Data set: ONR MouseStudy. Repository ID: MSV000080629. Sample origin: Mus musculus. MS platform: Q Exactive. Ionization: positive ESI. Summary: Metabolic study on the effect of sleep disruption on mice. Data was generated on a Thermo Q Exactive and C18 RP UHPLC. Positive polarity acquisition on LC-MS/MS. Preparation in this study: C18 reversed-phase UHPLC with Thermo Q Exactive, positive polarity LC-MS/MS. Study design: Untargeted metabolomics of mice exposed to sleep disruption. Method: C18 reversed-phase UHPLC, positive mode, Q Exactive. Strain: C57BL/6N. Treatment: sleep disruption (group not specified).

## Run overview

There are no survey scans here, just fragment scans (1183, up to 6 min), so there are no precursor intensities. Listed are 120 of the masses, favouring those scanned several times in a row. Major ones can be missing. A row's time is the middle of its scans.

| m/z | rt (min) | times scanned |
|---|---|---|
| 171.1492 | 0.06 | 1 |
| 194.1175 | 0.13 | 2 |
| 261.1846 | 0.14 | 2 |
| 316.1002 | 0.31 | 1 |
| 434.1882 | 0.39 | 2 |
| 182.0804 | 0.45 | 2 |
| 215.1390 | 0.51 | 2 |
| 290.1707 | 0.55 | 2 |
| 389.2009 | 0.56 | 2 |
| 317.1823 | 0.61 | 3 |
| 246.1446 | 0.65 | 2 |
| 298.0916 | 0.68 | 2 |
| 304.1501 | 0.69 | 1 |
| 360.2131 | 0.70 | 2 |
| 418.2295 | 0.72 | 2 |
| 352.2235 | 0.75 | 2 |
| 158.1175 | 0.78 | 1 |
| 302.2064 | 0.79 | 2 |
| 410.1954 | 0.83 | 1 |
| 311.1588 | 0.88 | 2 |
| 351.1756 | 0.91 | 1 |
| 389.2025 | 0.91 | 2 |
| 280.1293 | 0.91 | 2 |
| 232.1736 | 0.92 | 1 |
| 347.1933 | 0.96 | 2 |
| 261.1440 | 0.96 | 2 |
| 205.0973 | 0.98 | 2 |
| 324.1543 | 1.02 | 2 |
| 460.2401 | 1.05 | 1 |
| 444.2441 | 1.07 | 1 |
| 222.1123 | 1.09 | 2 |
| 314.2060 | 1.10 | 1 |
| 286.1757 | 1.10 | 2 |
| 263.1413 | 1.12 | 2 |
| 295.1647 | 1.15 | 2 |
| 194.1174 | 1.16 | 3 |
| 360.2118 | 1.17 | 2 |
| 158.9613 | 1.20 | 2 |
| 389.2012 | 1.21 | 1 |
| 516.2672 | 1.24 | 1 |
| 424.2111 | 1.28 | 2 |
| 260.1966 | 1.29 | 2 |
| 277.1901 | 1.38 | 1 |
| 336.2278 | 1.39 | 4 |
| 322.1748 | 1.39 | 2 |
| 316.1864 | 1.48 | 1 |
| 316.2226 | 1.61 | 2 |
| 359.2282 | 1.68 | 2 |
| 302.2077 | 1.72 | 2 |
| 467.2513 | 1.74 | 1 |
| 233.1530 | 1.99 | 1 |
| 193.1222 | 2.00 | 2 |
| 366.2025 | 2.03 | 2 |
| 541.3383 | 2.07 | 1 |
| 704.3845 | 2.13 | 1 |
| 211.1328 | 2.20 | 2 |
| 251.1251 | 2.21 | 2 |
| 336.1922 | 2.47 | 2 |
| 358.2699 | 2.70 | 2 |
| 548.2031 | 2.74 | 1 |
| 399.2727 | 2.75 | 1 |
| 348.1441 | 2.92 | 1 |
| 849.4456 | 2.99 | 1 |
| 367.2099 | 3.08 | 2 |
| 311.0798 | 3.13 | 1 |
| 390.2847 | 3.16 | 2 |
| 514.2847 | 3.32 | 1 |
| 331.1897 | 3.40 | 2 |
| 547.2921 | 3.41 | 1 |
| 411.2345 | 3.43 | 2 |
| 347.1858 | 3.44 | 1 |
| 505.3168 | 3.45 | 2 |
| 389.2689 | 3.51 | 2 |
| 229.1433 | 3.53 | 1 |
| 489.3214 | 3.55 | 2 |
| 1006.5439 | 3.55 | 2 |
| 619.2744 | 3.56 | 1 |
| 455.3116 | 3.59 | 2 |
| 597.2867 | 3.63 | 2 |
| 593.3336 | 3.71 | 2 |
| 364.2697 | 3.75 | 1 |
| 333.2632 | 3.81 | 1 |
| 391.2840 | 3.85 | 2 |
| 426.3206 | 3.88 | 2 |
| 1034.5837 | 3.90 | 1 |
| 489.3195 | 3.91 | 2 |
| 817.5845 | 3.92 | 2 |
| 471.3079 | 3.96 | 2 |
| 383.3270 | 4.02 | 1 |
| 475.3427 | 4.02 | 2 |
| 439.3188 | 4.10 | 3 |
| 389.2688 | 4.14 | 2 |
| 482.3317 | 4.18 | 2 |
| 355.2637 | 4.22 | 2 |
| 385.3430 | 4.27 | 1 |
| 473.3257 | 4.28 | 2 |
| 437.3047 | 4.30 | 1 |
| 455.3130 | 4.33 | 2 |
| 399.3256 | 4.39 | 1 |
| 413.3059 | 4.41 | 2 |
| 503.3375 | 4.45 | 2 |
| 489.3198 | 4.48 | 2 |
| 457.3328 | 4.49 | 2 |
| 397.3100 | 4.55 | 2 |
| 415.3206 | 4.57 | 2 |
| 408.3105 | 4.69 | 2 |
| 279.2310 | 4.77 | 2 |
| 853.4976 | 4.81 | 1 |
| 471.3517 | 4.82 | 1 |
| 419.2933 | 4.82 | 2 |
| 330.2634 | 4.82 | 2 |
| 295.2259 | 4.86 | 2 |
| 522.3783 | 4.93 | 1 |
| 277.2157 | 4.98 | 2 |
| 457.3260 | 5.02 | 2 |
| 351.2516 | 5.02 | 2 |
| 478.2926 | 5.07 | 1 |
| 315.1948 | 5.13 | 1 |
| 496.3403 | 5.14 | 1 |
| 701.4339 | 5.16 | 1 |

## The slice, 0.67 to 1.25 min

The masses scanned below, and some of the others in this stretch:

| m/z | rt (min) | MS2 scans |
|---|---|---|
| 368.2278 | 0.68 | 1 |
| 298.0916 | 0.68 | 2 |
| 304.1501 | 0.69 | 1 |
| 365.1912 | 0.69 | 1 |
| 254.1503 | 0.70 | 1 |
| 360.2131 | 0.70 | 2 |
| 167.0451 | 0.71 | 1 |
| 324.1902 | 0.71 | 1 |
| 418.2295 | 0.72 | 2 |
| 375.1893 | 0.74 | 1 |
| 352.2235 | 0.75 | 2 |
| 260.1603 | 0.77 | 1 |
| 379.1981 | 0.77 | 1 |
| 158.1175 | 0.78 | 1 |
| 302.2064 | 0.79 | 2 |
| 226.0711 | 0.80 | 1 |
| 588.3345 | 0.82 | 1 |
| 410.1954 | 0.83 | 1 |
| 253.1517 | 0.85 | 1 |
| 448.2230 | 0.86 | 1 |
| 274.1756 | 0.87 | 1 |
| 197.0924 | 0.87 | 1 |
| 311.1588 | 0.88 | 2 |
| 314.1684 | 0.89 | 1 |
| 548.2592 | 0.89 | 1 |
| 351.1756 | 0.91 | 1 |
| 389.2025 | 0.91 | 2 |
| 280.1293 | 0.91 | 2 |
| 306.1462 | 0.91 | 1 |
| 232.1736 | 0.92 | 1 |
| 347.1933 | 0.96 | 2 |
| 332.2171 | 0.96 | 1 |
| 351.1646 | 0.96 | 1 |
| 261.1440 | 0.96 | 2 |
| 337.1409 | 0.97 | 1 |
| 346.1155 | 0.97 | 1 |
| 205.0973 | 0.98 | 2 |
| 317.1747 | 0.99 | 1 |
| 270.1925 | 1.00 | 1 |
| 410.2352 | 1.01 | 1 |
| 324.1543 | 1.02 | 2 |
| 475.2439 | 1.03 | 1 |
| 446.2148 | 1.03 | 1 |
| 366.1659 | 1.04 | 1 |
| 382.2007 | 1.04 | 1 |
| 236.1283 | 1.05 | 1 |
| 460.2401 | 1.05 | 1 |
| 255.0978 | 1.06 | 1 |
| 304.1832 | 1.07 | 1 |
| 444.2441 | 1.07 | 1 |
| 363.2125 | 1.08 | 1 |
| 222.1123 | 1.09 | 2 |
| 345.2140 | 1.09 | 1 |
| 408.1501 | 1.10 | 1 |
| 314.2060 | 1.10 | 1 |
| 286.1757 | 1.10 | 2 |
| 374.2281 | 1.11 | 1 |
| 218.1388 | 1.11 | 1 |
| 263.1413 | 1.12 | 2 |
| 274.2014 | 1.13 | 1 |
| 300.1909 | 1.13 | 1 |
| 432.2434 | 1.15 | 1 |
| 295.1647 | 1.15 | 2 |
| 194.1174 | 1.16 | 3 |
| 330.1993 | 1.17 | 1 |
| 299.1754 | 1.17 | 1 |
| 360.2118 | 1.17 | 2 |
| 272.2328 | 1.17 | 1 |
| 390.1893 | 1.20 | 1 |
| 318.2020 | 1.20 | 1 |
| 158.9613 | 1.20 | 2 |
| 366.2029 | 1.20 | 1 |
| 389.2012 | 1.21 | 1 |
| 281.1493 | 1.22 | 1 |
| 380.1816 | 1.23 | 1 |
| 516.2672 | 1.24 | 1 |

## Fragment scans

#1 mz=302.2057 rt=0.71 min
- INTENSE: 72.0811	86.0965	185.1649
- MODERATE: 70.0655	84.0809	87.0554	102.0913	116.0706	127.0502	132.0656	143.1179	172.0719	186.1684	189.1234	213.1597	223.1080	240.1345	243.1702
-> Ion C14H28N3O4+, likely [M+H]+ of C14H27N3O4; structure open. (p = 0.97).
Structure candidates for C14H27N3O4 [M+H]+, most likely first:
Ile-Val-Ala, CCC(C)C(N)C(=O)NC(C(=O)NC(C)C(=O)O)C(C)C (6%)
Val-Ile-Ala, CCC(C)C(NC(=O)C(N)C(C)C)C(=O)NC(C)C(=O)O (4%)
something else (90%)
Annotated peaks:
70.0655: C4H8N+
72.0811: C4H10N+
84.0809: C5H10N+
86.0965: C5H12N+
87.0554: C3H7N2O+
102.0913: C5H12NO+
116.0706: C5H10NO2+ loss of C9H18N2O2
127.0502: C5H7N2O2+ loss of C9H21NO2
132.0656: C5H10NO3+ loss of C9H18N2O
143.1179: C7H15N2O+ loss of C7H13NO3
172.0719: C6H10N3O3+ loss of C8H18O
185.1649: C10H21N2O+ loss of C4H7NO3
189.1234: C8H17N2O3+ loss of C6H11NO
213.1597: C11H21N2O2+ loss of C3H7NO2
240.1345: C11H18N3O3+
243.1702: C12H23N2O3+ loss of C2H5NO

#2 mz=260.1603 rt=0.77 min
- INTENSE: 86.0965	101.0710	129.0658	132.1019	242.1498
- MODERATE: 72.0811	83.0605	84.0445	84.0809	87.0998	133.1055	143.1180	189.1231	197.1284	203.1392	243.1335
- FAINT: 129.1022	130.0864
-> Ion C11H22N3O4+, likely [M+H]+ of C11H21N3O4; structure open. (p = 0.99).
Annotated peaks:
72.0811: C4H10N+ loss of C7H12N2O4
83.0605: C4H7N2+ loss of C7H15NO4
84.0445: C4H6NO+ loss of C7H16N2O3
84.0809: C5H10N+ loss of C6H12N2O4
86.0965: C5H12N+ loss of C6H10N2O4
101.0710: C4H9N2O+ loss of C7H13NO3
129.0658: C5H9N2O2+ loss of C6H13NO2
129.1022: C6H13N2O+ loss of C5H9NO3
130.0864: C6H12NO2+ loss of C5H10N2O2
132.1019: C6H14NO2+ loss of C5H8N2O2
143.1180: C7H15N2O+ loss of C4H7NO3
189.1231: C8H17N2O3+ loss of C3H5NO
197.1284: C10H17N2O2+ loss of CH5NO2
203.1392: C9H19N2O3+ loss of C2H3NO
242.1498: C11H20N3O3+ loss of H2O
243.1335: C11H19N2O4+ loss of NH3

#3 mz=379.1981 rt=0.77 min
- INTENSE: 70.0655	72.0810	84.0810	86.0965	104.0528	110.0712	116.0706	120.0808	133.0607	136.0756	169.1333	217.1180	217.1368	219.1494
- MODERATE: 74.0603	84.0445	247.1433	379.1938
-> Best ion formula, uncertain: C18H27N4O5+. (p = 0.64).
Annotated peaks:
70.0655: C4H8N+
72.0810: C4H10N+
74.0603: C3H8NO+
84.0445: C4H6NO+
84.0810: C5H10N+
86.0965: C5H12N+
110.0712: C5H8N3+
116.0706: C5H10NO2+
120.0808: C8H10N+
133.0607: C4H9N2O3+
136.0756: C8H10NO+
169.1333: C9H17N2O+
217.1180: C9H17N2O4+ loss of C9H10N2O
219.1494: C13H19N2O+ loss of C5H8N2O4
247.1433: C14H19N2O2+ loss of C4H8N2O3
379.1938: precursor

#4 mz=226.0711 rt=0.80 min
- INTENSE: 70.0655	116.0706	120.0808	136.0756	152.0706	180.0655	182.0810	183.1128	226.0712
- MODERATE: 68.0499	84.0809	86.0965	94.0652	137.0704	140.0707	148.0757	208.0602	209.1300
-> Ion C10H12NO5+, likely [M+H]+ of C10H11NO5; structure open. (p = 0.88). Class: Carboxylic acids and derivatives.
Annotated peaks:
68.0499: C4H6N+ loss of C6H6O5
70.0655: C4H8N+ loss of C6H4O5
94.0652: C6H8N+ loss of C4H4O5
120.0808: C8H10N+ loss of C2H2O5
136.0756: C8H10NO+ loss of C2H2O4
140.0707: C7H10NO2+ loss of C3H2O3
148.0757: C9H10NO+ loss of CH2O4
152.0706: C8H10NO2+ loss of C2H2O3
180.0655: C9H10NO3+ loss of CH2O2
182.0810: C9H12NO3+ loss of CO2
208.0602: C10H10NO4+ loss of H2O
226.0712: precursor

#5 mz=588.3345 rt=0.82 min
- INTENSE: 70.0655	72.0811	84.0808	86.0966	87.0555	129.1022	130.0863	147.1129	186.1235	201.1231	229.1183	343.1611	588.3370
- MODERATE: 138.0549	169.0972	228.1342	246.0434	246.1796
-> Ion C25H46N7O9+, likely [M+H]+ of C25H45N7O9; structure open. (p = 0.98).
Annotated peaks:
70.0655: C4H8N+
72.0811: C4H10N+
84.0808: C5H10N+
86.0966: C5H12N+
87.0555: C3H7N2O+
129.1022: C6H13N2O+
130.0863: C6H12NO2+
138.0549: C7H8NO2+
147.1129: C6H15N2O2+
169.0972: C8H13N2O2+
186.1235: C8H16N3O2+
201.1231: C9H17N2O3+
228.1342: C10H18N3O3+
343.1611: C14H23N4O6+
588.3370: precursor

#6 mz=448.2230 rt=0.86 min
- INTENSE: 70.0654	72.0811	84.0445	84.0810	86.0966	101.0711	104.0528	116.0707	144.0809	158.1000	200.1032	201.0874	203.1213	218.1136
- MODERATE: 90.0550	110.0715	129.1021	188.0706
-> Ion C18H34N5O6S+, likely [M+H]+ of C18H33N5O6S; structure open. (p = 0.76).
Annotated peaks:
70.0654: C4H8N+
72.0811: C4H10N+
84.0445: C4H6NO+
84.0810: C5H10N+
86.0966: C5H12N+
90.0550: C3H8NO2+
101.0711: C4H9N2O+
104.0528: C4H10NS+
110.0715: C5H8N3+
116.0707: C5H10NO2+
129.1021: C6H13N2O+
144.0809: C10H10N+
158.1000: C8H16NS+
188.0706: C11H10NO2+
200.1032: C8H14N3O3+
201.0874: C8H13N2O4+
203.1213: C9H19N2OS+
218.1136: C8H16N3O4+

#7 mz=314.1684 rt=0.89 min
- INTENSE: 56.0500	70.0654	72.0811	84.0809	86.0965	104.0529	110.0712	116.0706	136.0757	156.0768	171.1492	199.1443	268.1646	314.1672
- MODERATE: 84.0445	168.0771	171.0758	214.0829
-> Best ion formula, uncertain: C12H25N3NaO5+. Another ion of the same compound would help confirm this. (p = 0.50).
Annotated peaks:
56.0500: C3H6N+
70.0654: C4H8N+
72.0811: C4H10N+
84.0445: C4H6NO+
84.0809: C5H10N+
86.0965: C5H12N+
110.0712: C5H8N3+
116.0706: C5H10NO2+ loss of C7H15N2NaO3
136.0757: C8H10NO+
156.0768: C6H10N3O2+
168.0771: C7H10N3O2+
171.0758: C7H11N2O3+
171.1492: C9H19N2O+ loss of C3H6NNaO4
199.1443: C10H19N2O2+ loss of C2H6NNaO3
268.1646: C11H23N3NaO3+ loss of CH2O2
314.1672: precursor

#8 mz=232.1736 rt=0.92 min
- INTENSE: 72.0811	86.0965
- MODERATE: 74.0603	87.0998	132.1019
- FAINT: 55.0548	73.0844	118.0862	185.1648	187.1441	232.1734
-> [M+H]+ of C11H22N2O3; a weak lead is ValylIsoleucine, CCC(C)C(NC(=O)C(N)C(C)C)C(=O)O or something close to it. What was isolated is the M+1 isotope of that ion. (p = 0.51)

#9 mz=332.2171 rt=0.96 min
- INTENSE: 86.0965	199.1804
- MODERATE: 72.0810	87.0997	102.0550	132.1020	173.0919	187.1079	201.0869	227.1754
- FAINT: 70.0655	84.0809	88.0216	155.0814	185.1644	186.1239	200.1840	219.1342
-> Ion C15H30N3O5+, likely [M+H]+ of C15H29N3O5; structure open. (p = 0.97). Class: Polypeptides.
Structure candidates for C15H29N3O5 [M+H]+, most likely first:
Ile-Ile-Ser, CCC(C)C(N)C(=O)NC(C(=O)NC(CO)C(=O)O)C(C)CC (9%)
Ile-Leu-Ser, CCC(C)C(N)C(=O)NC(CC(C)C)C(=O)NC(CO)C(=O)O (8%)
Leu-Ile-Ser, CCC(C)C(NC(=O)C(N)CC(C)C)C(=O)NC(CO)C(=O)O (7%)
Leu-Leu-Ser, CC(C)CC(N)C(=O)NC(CC(C)C)C(=O)NC(CO)C(=O)O (5%)
something else (71%)
Annotated peaks:
72.0810: C4H10N+
84.0809: C5H10N+
86.0965: C5H12N+
102.0550: C4H8NO2+
132.1020: C6H14NO2+
173.0919: C7H13N2O3+ loss of C8H17NO2
185.1644: C10H21N2O+ loss of C5H9NO4
186.1239: C8H16N3O2+ loss of C7H14O3
187.1079: C8H15N2O3+ loss of C7H15NO2
199.1804: C11H23N2O+ loss of C4H7NO4
201.0869: C8H13N2O4+ loss of C7H17NO
219.1342: C9H19N2O4+ loss of C6H11NO
227.1754: C12H23N2O2+ loss of C3H7NO3

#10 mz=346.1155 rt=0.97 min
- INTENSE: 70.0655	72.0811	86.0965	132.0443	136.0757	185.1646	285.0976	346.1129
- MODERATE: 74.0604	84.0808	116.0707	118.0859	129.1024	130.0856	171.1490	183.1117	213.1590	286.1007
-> By mass alone: 118.0859 C5H12NO2+, 116.0707 C5H10NO2+, 86.0965 C5H12N+, 84.0808 C5H10N+, 74.0604 C3H8NO+, 72.0811 C4H10N+, 70.0655 C4H8N+.

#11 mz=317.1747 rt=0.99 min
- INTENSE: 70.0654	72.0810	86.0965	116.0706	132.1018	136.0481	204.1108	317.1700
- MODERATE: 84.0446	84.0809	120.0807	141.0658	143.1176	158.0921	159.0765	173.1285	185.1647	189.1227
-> By mass alone: 158.0921 C6H12N3O2+, 141.0658 C6H9N2O2+, 120.0807 C8H10N+, 116.0706 C5H10NO2+, 86.0965 C5H12N+, 84.0809 C5H10N+, 84.0446 C4H6NO+, 72.0810 C4H10N+, 70.0654 C4H8N+.

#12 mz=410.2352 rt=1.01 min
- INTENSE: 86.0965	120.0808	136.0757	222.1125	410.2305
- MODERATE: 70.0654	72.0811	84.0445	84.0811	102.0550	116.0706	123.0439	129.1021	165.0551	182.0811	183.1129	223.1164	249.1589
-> By mass alone: 120.0808 C8H10N+, 116.0706 C5H10NO2+, 102.0550 C4H8NO2+, 86.0965 C5H12N+, 84.0811 C5H10N+, 84.0445 C4H6NO+, 72.0811 C4H10N+, 70.0654 C4H8N+.

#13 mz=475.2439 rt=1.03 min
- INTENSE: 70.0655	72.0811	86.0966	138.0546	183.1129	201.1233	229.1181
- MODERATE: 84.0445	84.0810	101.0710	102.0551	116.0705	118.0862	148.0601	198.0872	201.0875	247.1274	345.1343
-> By mass alone: 118.0862 C5H12NO2+, 116.0705 C5H10NO2+, 102.0551 C4H8NO2+, 101.0710 C4H9N2O+, 86.0966 C5H12N+, 84.0810 C5H10N+, 84.0445 C4H6NO+, 72.0811 C4H10N+, 70.0655 C4H8N+. Ranked ion formulas (unconfirmed): C25H35N2O7+, score 0.16.

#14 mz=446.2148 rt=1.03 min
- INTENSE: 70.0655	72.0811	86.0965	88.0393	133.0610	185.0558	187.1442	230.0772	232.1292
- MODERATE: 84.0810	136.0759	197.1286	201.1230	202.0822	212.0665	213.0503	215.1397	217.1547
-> By mass alone: 88.0393 C3H6NO2+, 86.0965 C5H12N+, 84.0810 C5H10N+, 72.0811 C4H10N+, 70.0655 C4H8N+.

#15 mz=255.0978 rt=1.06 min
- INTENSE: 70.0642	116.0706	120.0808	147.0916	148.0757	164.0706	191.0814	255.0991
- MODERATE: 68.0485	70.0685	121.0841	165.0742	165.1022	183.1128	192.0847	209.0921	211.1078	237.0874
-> Ion formula C11H15N2O5+; adduct and structure open. (p = 0.99).
Annotated peaks:
68.0485: C4H6N+ loss of C7H9NO5
70.0642: C4H8N+ loss of C7H7NO5
116.0706: C5H10NO2+ loss of C6H5NO3
120.0808: C8H10N+ loss of C3H5NO5
147.0916: C9H11N2+ loss of C2H4O5
148.0757: C9H10NO+ loss of C2H5NO4
164.0706: C9H10NO2+ loss of C2H5NO3
165.1022: C9H13N2O+ loss of C2H2O4
183.1128: C9H15N2O2+ loss of C2O3
191.0814: C10H11N2O2+ loss of CH2O2 + H2O
209.0921: C10H13N2O3+ loss of CH2O2
211.1078: C10H15N2O3+ loss of CO2
237.0874: C11H13N2O4+ loss of H2O
255.0991: precursor

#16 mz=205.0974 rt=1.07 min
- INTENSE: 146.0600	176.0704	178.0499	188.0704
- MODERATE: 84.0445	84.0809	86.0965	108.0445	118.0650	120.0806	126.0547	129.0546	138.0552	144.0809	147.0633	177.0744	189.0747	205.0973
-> Likely Tryptophan, NC(Cc1c[nH]c2ccccc12)C(=O)O (C11H12N2O2, [M+H]+). (p = 0.84). Class: Indoles and derivatives.
Structure candidates for C11H12N2O2 [M+H]+, most likely first:
Tryptophan, NC(Cc1c[nH]c2ccccc12)C(=O)O (84%)
something else (16%)
Annotated peaks:
84.0445: C4H6NO+ loss of C7H7NO
84.0809: C5H10N+ loss of C6H3NO2
108.0445: C6H6NO+ loss of C5H7NO
118.0650: C8H8N+ (piece *c1c[nH]c2ccccc12)
120.0806: C8H10N+ loss of C3H3NO2
126.0547: C6H8NO2+ loss of C5H5N
138.0552: C7H8NO2+ loss of C4H5N
144.0809: C10H10N+ loss of CH3NO2
146.0600: C9H8NO+ loss of C2H5NO
176.0704: C10H10NO2+ loss of CH3N
188.0704: C11H10NO2+ loss of NH3
205.0973: precursor

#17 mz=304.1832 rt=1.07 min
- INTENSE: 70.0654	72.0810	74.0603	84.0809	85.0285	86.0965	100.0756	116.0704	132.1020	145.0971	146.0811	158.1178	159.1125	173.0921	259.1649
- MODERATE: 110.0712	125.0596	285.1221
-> By mass alone: 86.0965 C5H12N+, 85.0285 C4H5O2+, 84.0809 C5H10N+, 74.0603 C3H8NO+, 72.0810 C4H10N+, 70.0654 C4H8N+.

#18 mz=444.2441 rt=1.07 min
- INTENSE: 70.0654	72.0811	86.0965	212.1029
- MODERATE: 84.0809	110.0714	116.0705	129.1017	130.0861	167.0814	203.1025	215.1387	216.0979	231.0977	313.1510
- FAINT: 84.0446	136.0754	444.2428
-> Ion C19H34N5O7+, likely [M+H]+ of C19H33N5O7; structure open. (p = 0.97).
Annotated peaks:
70.0654: C4H8N+
72.0811: C4H10N+
84.0446: C4H6NO+
84.0809: C5H10N+
86.0965: C5H12N+
110.0714: C5H8N3+
116.0705: C5H10NO2+
129.1017: C6H13N2O+
130.0861: C6H12NO2+
136.0754: C8H10NO+
167.0814: C8H11N2O2+
203.1025: C8H15N2O4+
212.1029: C9H14N3O3+
215.1387: C10H19N2O3+
216.0979: C8H14N3O4+
231.0977: C9H15N2O5+
313.1510: C13H21N4O5+ loss of C6H13NO2
444.2428: precursor

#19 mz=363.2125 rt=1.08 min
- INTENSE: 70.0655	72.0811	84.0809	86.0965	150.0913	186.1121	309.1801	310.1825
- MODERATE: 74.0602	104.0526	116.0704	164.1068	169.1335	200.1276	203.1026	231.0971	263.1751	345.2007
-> Ion C16H31N2O7+, likely [M+H]+ of C16H30N2O7; structure open. (p = 0.81).
Annotated peaks:
70.0655: C4H8N+
72.0811: C4H10N+
74.0602: C3H8NO+
84.0809: C5H10N+
86.0965: C5H12N+
116.0704: C5H10NO2+
150.0913: C9H12NO+
164.1068: C10H14NO+
169.1335: C9H17N2O+ loss of C7H14O6
186.1121: C9H16NO3+ loss of C7H15NO4
200.1276: C10H18NO3+ loss of C6H13NO4
203.1026: C8H15N2O4+ loss of C8H16O3
231.0971: C9H15N2O5+ loss of C7H16O2
263.1751: C15H23N2O2+
309.1801: C16H25N2O4+ loss of 3 H2O
345.2007: C16H29N2O6+ loss of H2O

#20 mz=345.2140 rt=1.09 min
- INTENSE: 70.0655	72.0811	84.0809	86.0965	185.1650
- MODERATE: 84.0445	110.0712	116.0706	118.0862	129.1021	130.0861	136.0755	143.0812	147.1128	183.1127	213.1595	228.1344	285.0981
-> Ion C15H29N4O5+, likely [M+H]+ of C15H28N4O5; structure open. (p = 0.96).
Annotated peaks:
70.0655: C4H8N+
72.0811: C4H10N+
84.0445: C4H6NO+
84.0809: C5H10N+
86.0965: C5H12N+
110.0712: C5H8N3+
116.0706: C5H10NO2+
118.0862: C5H12NO2+
129.1021: C6H13N2O+
130.0861: C6H12NO2+
136.0755: C8H10NO+
143.0812: C6H11N2O2+
147.1128: C6H15N2O2+ loss of C9H14N2O3
183.1127: C9H15N2O2+ loss of C6H14N2O3
185.1650: C10H21N2O+ loss of C5H8N2O4
213.1595: C11H21N2O2+ loss of C4H8N2O3
228.1344: C10H18N3O3+ loss of C5H11NO2

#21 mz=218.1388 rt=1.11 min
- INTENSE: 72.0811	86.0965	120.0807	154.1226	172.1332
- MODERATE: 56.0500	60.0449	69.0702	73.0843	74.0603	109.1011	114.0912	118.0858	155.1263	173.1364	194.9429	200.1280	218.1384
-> Ion formula C10H20NO4+; adduct and structure open. (p = 1.00). Class: Carboxylic acids and derivatives.
Annotated peaks:
56.0500: C3H6N+ loss of C7H14O4
60.0449: C2H6NO+ loss of C8H14O3
69.0702: C5H9+ loss of C5H11NO4
72.0811: C4H10N+ loss of C6H10O4
74.0603: C3H8NO+ loss of C7H12O3
86.0965: C5H12N+ loss of C5H8O4
109.1011: C8H13+ loss of C2H7NO4
114.0912: C6H12NO+ loss of C4H8O3
118.0858: C5H12NO2+ loss of C5H8O2
120.0807: C8H10N+
154.1226: C9H16NO+ loss of CH2O2 + H2O
172.1332: C9H18NO2+ loss of CH2O2
200.1280: C10H18NO3+ loss of H2O
218.1384: precursor

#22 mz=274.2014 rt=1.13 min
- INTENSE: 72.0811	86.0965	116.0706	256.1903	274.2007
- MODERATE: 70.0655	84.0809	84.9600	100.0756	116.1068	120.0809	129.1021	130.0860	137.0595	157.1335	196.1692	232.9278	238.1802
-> Ion formula C14H28NO4+; adduct and structure open. (p = 0.97).
Structure candidates for C14H27NO4 [M+H]+, most likely first:
2-(nonylamino)pentanedioic acid, CCCCCCCCCNC(CCC(=O)O)C(=O)O (12%)
CC1NC(CCCCCC(O)CC(=O)O)CCC1O (in silico) (4%)
something else (84%)
Annotated peaks:
70.0655: C4H8N+
72.0811: C4H10N+
84.0809: C5H10N+ loss of C9H18O4
86.0965: C5H12N+ loss of C9H16O4
100.0756: C5H10NO+ loss of C9H18O3
116.0706: C5H10NO2+ loss of C9H18O2
116.1068: C6H14NO+ loss of C8H14O3
120.0809: C8H10N+
130.0860: C6H12NO2+ loss of C8H16O2
137.0595: C8H9O2+
196.1692: C12H22NO+ loss of C2H6O3
238.1802: C14H24NO2+ loss of 2 H2O
256.1903: C14H26NO3+ loss of H2O
274.2007: precursor

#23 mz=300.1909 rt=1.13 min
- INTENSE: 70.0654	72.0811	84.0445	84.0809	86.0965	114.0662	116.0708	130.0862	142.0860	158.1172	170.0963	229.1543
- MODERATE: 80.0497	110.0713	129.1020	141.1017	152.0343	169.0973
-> Ion C14H26N3O4+, likely [M+H]+ of C14H25N3O4; structure open. (p = 0.95).
Structure candidates for C14H25N3O4 [M+H]+, most likely first:
Ala-Ile-Pro, CCC(C)C(NC(=O)C(C)N)C(=O)N1CCCC1C(=O)O (14%)
something else (86%)
Annotated peaks:
70.0654: C4H8N+
72.0811: C4H10N+
80.0497: C5H6N+
84.0445: C4H6NO+
84.0809: C5H10N+
86.0965: C5H12N+
110.0713: C5H8N3+ loss of C9H18O4
114.0662: C4H8N3O+ loss of C10H18O3
116.0708: C5H10NO2+ loss of C9H16N2O2
129.1020: C6H13N2O+ loss of C8H13NO3
130.0862: C6H12NO2+ loss of C8H14N2O2
141.1017: C7H13N2O+ loss of C7H13NO3
142.0860: C7H12NO2+ loss of C7H14N2O2
152.0343: C7H6NO3+
158.1172: C8H16NO2+ loss of C6H10N2O2
169.0973: C8H13N2O2+ loss of C6H13NO2
170.0963: C12H12N+
229.1543: C11H21N2O3+ loss of C3H5NO

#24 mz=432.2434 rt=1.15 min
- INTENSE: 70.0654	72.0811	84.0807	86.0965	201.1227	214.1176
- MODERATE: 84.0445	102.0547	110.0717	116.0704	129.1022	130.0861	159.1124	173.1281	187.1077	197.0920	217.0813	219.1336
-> Ion C18H34N5O7+, likely [M+H]+ of C18H33N5O7; structure open. A better scan would help confirm this. (p = 0.80).
Annotated peaks:
70.0654: C4H8N+
72.0811: C4H10N+
84.0445: C4H6NO+
84.0807: C5H10N+
86.0965: C5H12N+
102.0547: C4H8NO2+
110.0717: C5H8N3+
116.0704: C5H10NO2+
129.1022: C6H13N2O+
130.0861: C6H12NO2+
159.1124: C7H15N2O2+
173.1281: C8H17N2O2+
187.1077: C8H15N2O3+
197.0920: C9H13N2O3+
201.1227: C9H17N2O3+
214.1176: C9H16N3O3+
217.0813: C8H13N2O5+
219.1336: C9H19N2O4+

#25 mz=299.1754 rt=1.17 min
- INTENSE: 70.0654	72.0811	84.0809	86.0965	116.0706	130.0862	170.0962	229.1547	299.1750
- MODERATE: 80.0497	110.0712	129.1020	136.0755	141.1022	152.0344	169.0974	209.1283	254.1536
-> Best ion formula, uncertain: C18H23N2O2+. (p = 0.73).
Annotated peaks:
70.0654: C4H8N+
72.0811: C4H10N+
80.0497: C5H6N+
84.0809: C5H10N+
86.0965: C5H12N+
116.0706: C5H10NO2+ loss of C13H13N
129.1020: C6H13N2O+ loss of C12H10O
130.0862: C6H12NO2+ loss of C12H11N
136.0755: C8H10NO+ loss of C10H13NO
141.1022: C7H13N2O+ loss of C11H10O
169.0974: C8H13N2O2+ loss of C10H10
170.0962: C12H12N+ loss of C6H11NO2
209.1283: C11H17N2O2+ loss of C7H6
254.1536: C17H20NO+ loss of CH3NO
299.1750: precursor

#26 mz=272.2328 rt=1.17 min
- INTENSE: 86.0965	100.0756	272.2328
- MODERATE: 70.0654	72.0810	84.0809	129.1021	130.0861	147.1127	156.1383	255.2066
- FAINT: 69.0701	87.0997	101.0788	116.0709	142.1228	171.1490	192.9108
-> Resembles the [M+H]+ spectrum of 2-Amino-3-methyl-N-(2-morpholinoethyl)pentanamide (CCC(C)C(N)C(=O)NCCN1CCOCC1, m/z 244.2020); the precursor differs by +C2H4. Formula C14H29N3O2, [M+H]+. The formula is firmer than the structure.
Annotated peaks:
69.0701: C5H9+
70.0654: C4H8N+
72.0810: C4H10N+
84.0809: C5H10N+ loss of C9H20N2O2
86.0965: C5H12N+ loss of C9H18N2O2
100.0756: C5H10NO+ loss of C9H20N2O
142.1228: C8H16NO+ loss of C6H14N2O
272.2328: precursor

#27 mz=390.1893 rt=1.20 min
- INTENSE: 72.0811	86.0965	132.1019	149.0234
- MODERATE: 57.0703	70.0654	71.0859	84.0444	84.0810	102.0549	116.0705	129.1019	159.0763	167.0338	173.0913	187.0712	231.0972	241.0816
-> [M+H]+ of C16H27N3O8; a weak lead is Leu-Glu-Glu, CC(C)CC(N)C(=O)NC(CCC(=O)O)C(=O)NC(CCC(=O)O)C(=O)O or something close to it. (p = 0.51).
Structure candidates for C16H27N3O8 [M+H]+, most likely first:
Leu-Glu-Glu, CC(C)CC(N)C(=O)NC(CCC(=O)O)C(=O)NC(CCC(=O)O)C(=O)O (10%)
Glu-Leu-Glu, CC(C)CC(NC(=O)C(N)CCC(=O)O)C(=O)NC(CCC(=O)O)C(=O)O (3%)
Ile-Glu-Glu, CCC(C)C(N)C(=O)NC(CCC(=O)O)C(=O)NC(CCC(=O)O)C(=O)O (3%)
something else (84%)
Annotated peaks:
57.0703: C4H9+
70.0654: C4H8N+
71.0859: C5H11+
72.0811: C4H10N+
84.0444: C4H6NO+
84.0810: C5H10N+
86.0965: C5H12N+
102.0549: C4H8NO2+
116.0705: C5H10NO2+
129.1019: C6H13N2O+
132.1019: C6H14NO2+
149.0234: C8H5O3+
159.0763: C6H11N2O3+
167.0338: C8H7O4+
173.0913: C7H13N2O3+
187.0712: C7H11N2O4+
231.0972: C9H15N2O5+ loss of C7H13NO3
241.0816: C10H13N2O5+ loss of C6H15NO3

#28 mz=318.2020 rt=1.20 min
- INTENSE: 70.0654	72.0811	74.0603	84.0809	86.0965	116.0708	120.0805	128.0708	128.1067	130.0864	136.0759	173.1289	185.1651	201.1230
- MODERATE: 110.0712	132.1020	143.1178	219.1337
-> Ion C14H28N3O5+, likely [M+H]+ of C14H27N3O5; structure open. A better scan would help confirm this. (p = 0.82).
Annotated peaks:
70.0654: C4H8N+
72.0811: C4H10N+
74.0603: C3H8NO+
84.0809: C5H10N+
86.0965: C5H12N+
110.0712: C5H8N3+
116.0708: C5H10NO2+
120.0805: C8H10N+
128.0708: C6H10NO2+ loss of C8H18N2O3
128.1067: C7H14NO+ loss of C7H14N2O4
130.0864: C6H12NO2+ loss of C8H16N2O3
132.1020: C6H14NO2+ loss of C8H14N2O3
136.0759: C8H10NO+
143.1178: C7H15N2O+ loss of C7H13NO4
173.1289: C8H17N2O2+ loss of C6H11NO3
185.1651: C10H21N2O+ loss of C4H7NO4
201.1230: C9H17N2O3+ loss of C5H11NO2
219.1337: C9H19N2O4+ loss of C5H9NO

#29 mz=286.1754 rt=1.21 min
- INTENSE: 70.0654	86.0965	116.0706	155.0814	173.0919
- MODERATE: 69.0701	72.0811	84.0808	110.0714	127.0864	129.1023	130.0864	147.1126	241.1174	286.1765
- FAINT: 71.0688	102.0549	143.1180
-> Ion C13H24N3O4+, likely [M+H]+ of C13H23N3O4; structure open. (p = 0.95).
Structure candidates for C13H23N3O4 [M+H]+, most likely first:
Gly-Pro-Ile, CCC(C)C(NC(=O)C1CCCN1C(=O)CN)C(=O)O (15%)
Gly-Pro-Leu, CC(C)CC(NC(=O)C1CCCN1C(=O)CN)C(=O)O (10%)
something else (75%)
Annotated peaks:
69.0701: C5H9+
70.0654: C4H8N+
72.0811: C4H10N+
84.0808: C5H10N+
86.0965: C5H12N+
102.0549: C4H8NO2+ loss of C9H16N2O2
110.0714: C5H8N3+ loss of C8H16O4
116.0706: C5H10NO2+ loss of C8H14N2O2
127.0864: C6H11N2O+ loss of C7H13NO3
129.1023: C6H13N2O+ loss of C7H11NO3
130.0864: C6H12NO2+ loss of C7H12N2O2
143.1180: C7H15N2O+ loss of C6H9NO3
147.1126: C6H15N2O2+ loss of C7H9NO2
155.0814: C7H11N2O2+ loss of C6H13NO2
173.0919: C7H13N2O3+ loss of C6H11NO
241.1174: C11H17N2O4+ loss of C2H7N
286.1765: precursor

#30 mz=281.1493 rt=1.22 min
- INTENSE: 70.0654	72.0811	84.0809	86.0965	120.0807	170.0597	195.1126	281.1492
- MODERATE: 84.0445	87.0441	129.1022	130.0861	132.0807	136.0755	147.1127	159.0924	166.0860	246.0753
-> Best ion formula, uncertain: C14H21N2O4+. (p = 0.53).
Annotated peaks:
70.0654: C4H8N+
72.0811: C4H10N+
84.0445: C4H6NO+ loss of C10H15NO3
84.0809: C5H10N+ loss of C9H11NO4
86.0965: C5H12N+ loss of C9H9NO4
87.0441: C4H7O2+ loss of C10H14N2O2
120.0807: C8H10N+ loss of C6H11NO4
129.1022: C6H13N2O+ loss of C8H8O3
130.0861: C6H12NO2+ loss of C8H9NO2
132.0807: C9H10N+ loss of C5H11NO4
136.0755: C8H10NO+ loss of C6H11NO3
147.1127: C6H15N2O2+ loss of C8H6O2
159.0924: C10H11N2+ loss of C4H10O4
166.0860: C9H12NO2+ loss of C5H9NO2
170.0597: C11H8NO+
195.1126: C10H15N2O2+ loss of C4H6O2
281.1492: precursor

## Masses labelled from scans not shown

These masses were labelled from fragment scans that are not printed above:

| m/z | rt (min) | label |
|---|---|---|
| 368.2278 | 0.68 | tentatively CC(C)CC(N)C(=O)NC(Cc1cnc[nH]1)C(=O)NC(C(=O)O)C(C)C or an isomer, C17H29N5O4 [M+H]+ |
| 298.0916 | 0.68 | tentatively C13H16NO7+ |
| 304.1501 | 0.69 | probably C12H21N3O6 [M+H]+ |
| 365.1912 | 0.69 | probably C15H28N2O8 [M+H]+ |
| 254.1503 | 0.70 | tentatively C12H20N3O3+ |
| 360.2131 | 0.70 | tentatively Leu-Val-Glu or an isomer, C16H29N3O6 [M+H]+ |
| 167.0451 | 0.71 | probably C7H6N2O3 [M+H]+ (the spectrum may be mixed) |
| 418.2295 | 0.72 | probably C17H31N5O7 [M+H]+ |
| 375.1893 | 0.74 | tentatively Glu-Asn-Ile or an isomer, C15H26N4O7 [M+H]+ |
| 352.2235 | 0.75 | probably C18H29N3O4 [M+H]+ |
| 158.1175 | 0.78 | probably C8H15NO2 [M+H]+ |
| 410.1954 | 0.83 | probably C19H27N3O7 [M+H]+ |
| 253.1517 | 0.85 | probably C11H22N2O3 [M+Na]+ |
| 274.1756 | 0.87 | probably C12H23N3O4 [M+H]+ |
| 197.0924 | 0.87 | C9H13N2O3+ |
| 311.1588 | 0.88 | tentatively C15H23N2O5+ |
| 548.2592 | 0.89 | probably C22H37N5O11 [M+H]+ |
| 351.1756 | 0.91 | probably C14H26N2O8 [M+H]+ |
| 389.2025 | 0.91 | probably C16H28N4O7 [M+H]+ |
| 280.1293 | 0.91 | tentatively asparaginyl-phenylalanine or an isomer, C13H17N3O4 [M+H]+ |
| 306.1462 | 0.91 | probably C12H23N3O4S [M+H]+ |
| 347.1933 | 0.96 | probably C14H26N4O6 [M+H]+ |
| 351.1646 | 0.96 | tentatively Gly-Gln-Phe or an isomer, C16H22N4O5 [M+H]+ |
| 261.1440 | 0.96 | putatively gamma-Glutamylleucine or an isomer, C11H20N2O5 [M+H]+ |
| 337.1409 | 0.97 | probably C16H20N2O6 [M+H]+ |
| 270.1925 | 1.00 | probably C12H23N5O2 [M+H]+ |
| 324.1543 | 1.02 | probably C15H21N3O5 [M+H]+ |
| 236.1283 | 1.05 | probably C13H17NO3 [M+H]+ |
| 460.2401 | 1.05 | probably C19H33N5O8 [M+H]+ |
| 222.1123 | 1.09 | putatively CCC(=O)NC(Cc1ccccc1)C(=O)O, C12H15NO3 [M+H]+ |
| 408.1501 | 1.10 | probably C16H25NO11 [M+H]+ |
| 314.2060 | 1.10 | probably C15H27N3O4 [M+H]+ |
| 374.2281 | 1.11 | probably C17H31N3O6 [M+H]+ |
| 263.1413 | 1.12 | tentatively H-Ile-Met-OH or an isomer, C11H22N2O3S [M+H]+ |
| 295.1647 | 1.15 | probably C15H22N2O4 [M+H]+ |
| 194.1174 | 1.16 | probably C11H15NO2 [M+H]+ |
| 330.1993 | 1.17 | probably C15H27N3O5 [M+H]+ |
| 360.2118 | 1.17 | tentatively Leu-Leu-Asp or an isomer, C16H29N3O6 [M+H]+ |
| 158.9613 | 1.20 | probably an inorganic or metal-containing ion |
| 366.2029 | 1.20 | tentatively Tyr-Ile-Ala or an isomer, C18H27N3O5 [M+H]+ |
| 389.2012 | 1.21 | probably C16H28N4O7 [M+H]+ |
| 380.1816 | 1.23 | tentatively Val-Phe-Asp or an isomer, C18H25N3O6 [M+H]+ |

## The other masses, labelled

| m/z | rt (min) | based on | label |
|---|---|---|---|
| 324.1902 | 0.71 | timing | probably [M+Na]+ of the molecule that gives 302.2064 (C14H27N3O4) |
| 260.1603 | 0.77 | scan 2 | probably C11H21N3O4 [M+H]+ |
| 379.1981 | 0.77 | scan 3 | tentatively C18H27N4O5+ |
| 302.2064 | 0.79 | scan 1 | probably C14H27N3O4 [M+H]+ |
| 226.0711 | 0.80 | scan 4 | probably C10H11NO5 [M+H]+ |
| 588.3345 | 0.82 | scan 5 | probably C25H45N7O9 [M+H]+ |
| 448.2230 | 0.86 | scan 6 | probably C18H33N5O6S [M+H]+ |
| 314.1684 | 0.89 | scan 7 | tentatively C12H25N3NaO5+ |
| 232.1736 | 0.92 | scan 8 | perhaps an isotope peak of C11H23N2O3+ |
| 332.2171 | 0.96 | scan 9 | probably C15H29N3O5 [M+H]+ |
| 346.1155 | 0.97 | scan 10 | no label |
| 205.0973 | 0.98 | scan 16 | likely Tryptophan, C11H12N2O2 [M+H]+ |
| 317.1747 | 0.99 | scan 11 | no label |
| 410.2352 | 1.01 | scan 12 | no label |
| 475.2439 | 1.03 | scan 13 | no label |
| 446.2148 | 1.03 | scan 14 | no label |
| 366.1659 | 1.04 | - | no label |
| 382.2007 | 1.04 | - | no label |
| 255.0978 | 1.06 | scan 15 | C11H15N2O5+ |
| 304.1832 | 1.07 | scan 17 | no label |
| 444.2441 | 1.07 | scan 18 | probably C19H33N5O7 [M+H]+ |
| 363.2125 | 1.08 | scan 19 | probably C16H30N2O7 [M+H]+ |
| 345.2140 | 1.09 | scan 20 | probably C15H28N4O5 [M+H]+ |
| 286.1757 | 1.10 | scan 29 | probably C13H23N3O4 [M+H]+ |
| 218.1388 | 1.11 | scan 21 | C10H20NO4+ |
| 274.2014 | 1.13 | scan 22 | C14H28NO4+ |
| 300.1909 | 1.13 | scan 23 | probably C14H25N3O4 [M+H]+ |
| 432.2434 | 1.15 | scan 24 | probably C18H33N5O7 [M+H]+ |
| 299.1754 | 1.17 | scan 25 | tentatively C18H23N2O2+ |
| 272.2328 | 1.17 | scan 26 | probably C14H29N3O2 [M+H]+ |
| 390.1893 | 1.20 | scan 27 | tentatively Leu-Glu-Glu or an isomer, C16H27N3O8 [M+H]+ |
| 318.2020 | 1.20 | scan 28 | probably C14H27N3O5 [M+H]+ |
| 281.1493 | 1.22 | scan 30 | tentatively C14H21N2O4+ |
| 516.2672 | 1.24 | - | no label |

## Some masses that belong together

- At 0.79 min, 2 masses probably come from one molecule, C14H27N3O4: 302.2064 [M+H]+ and 324.1902 [M+Na]+.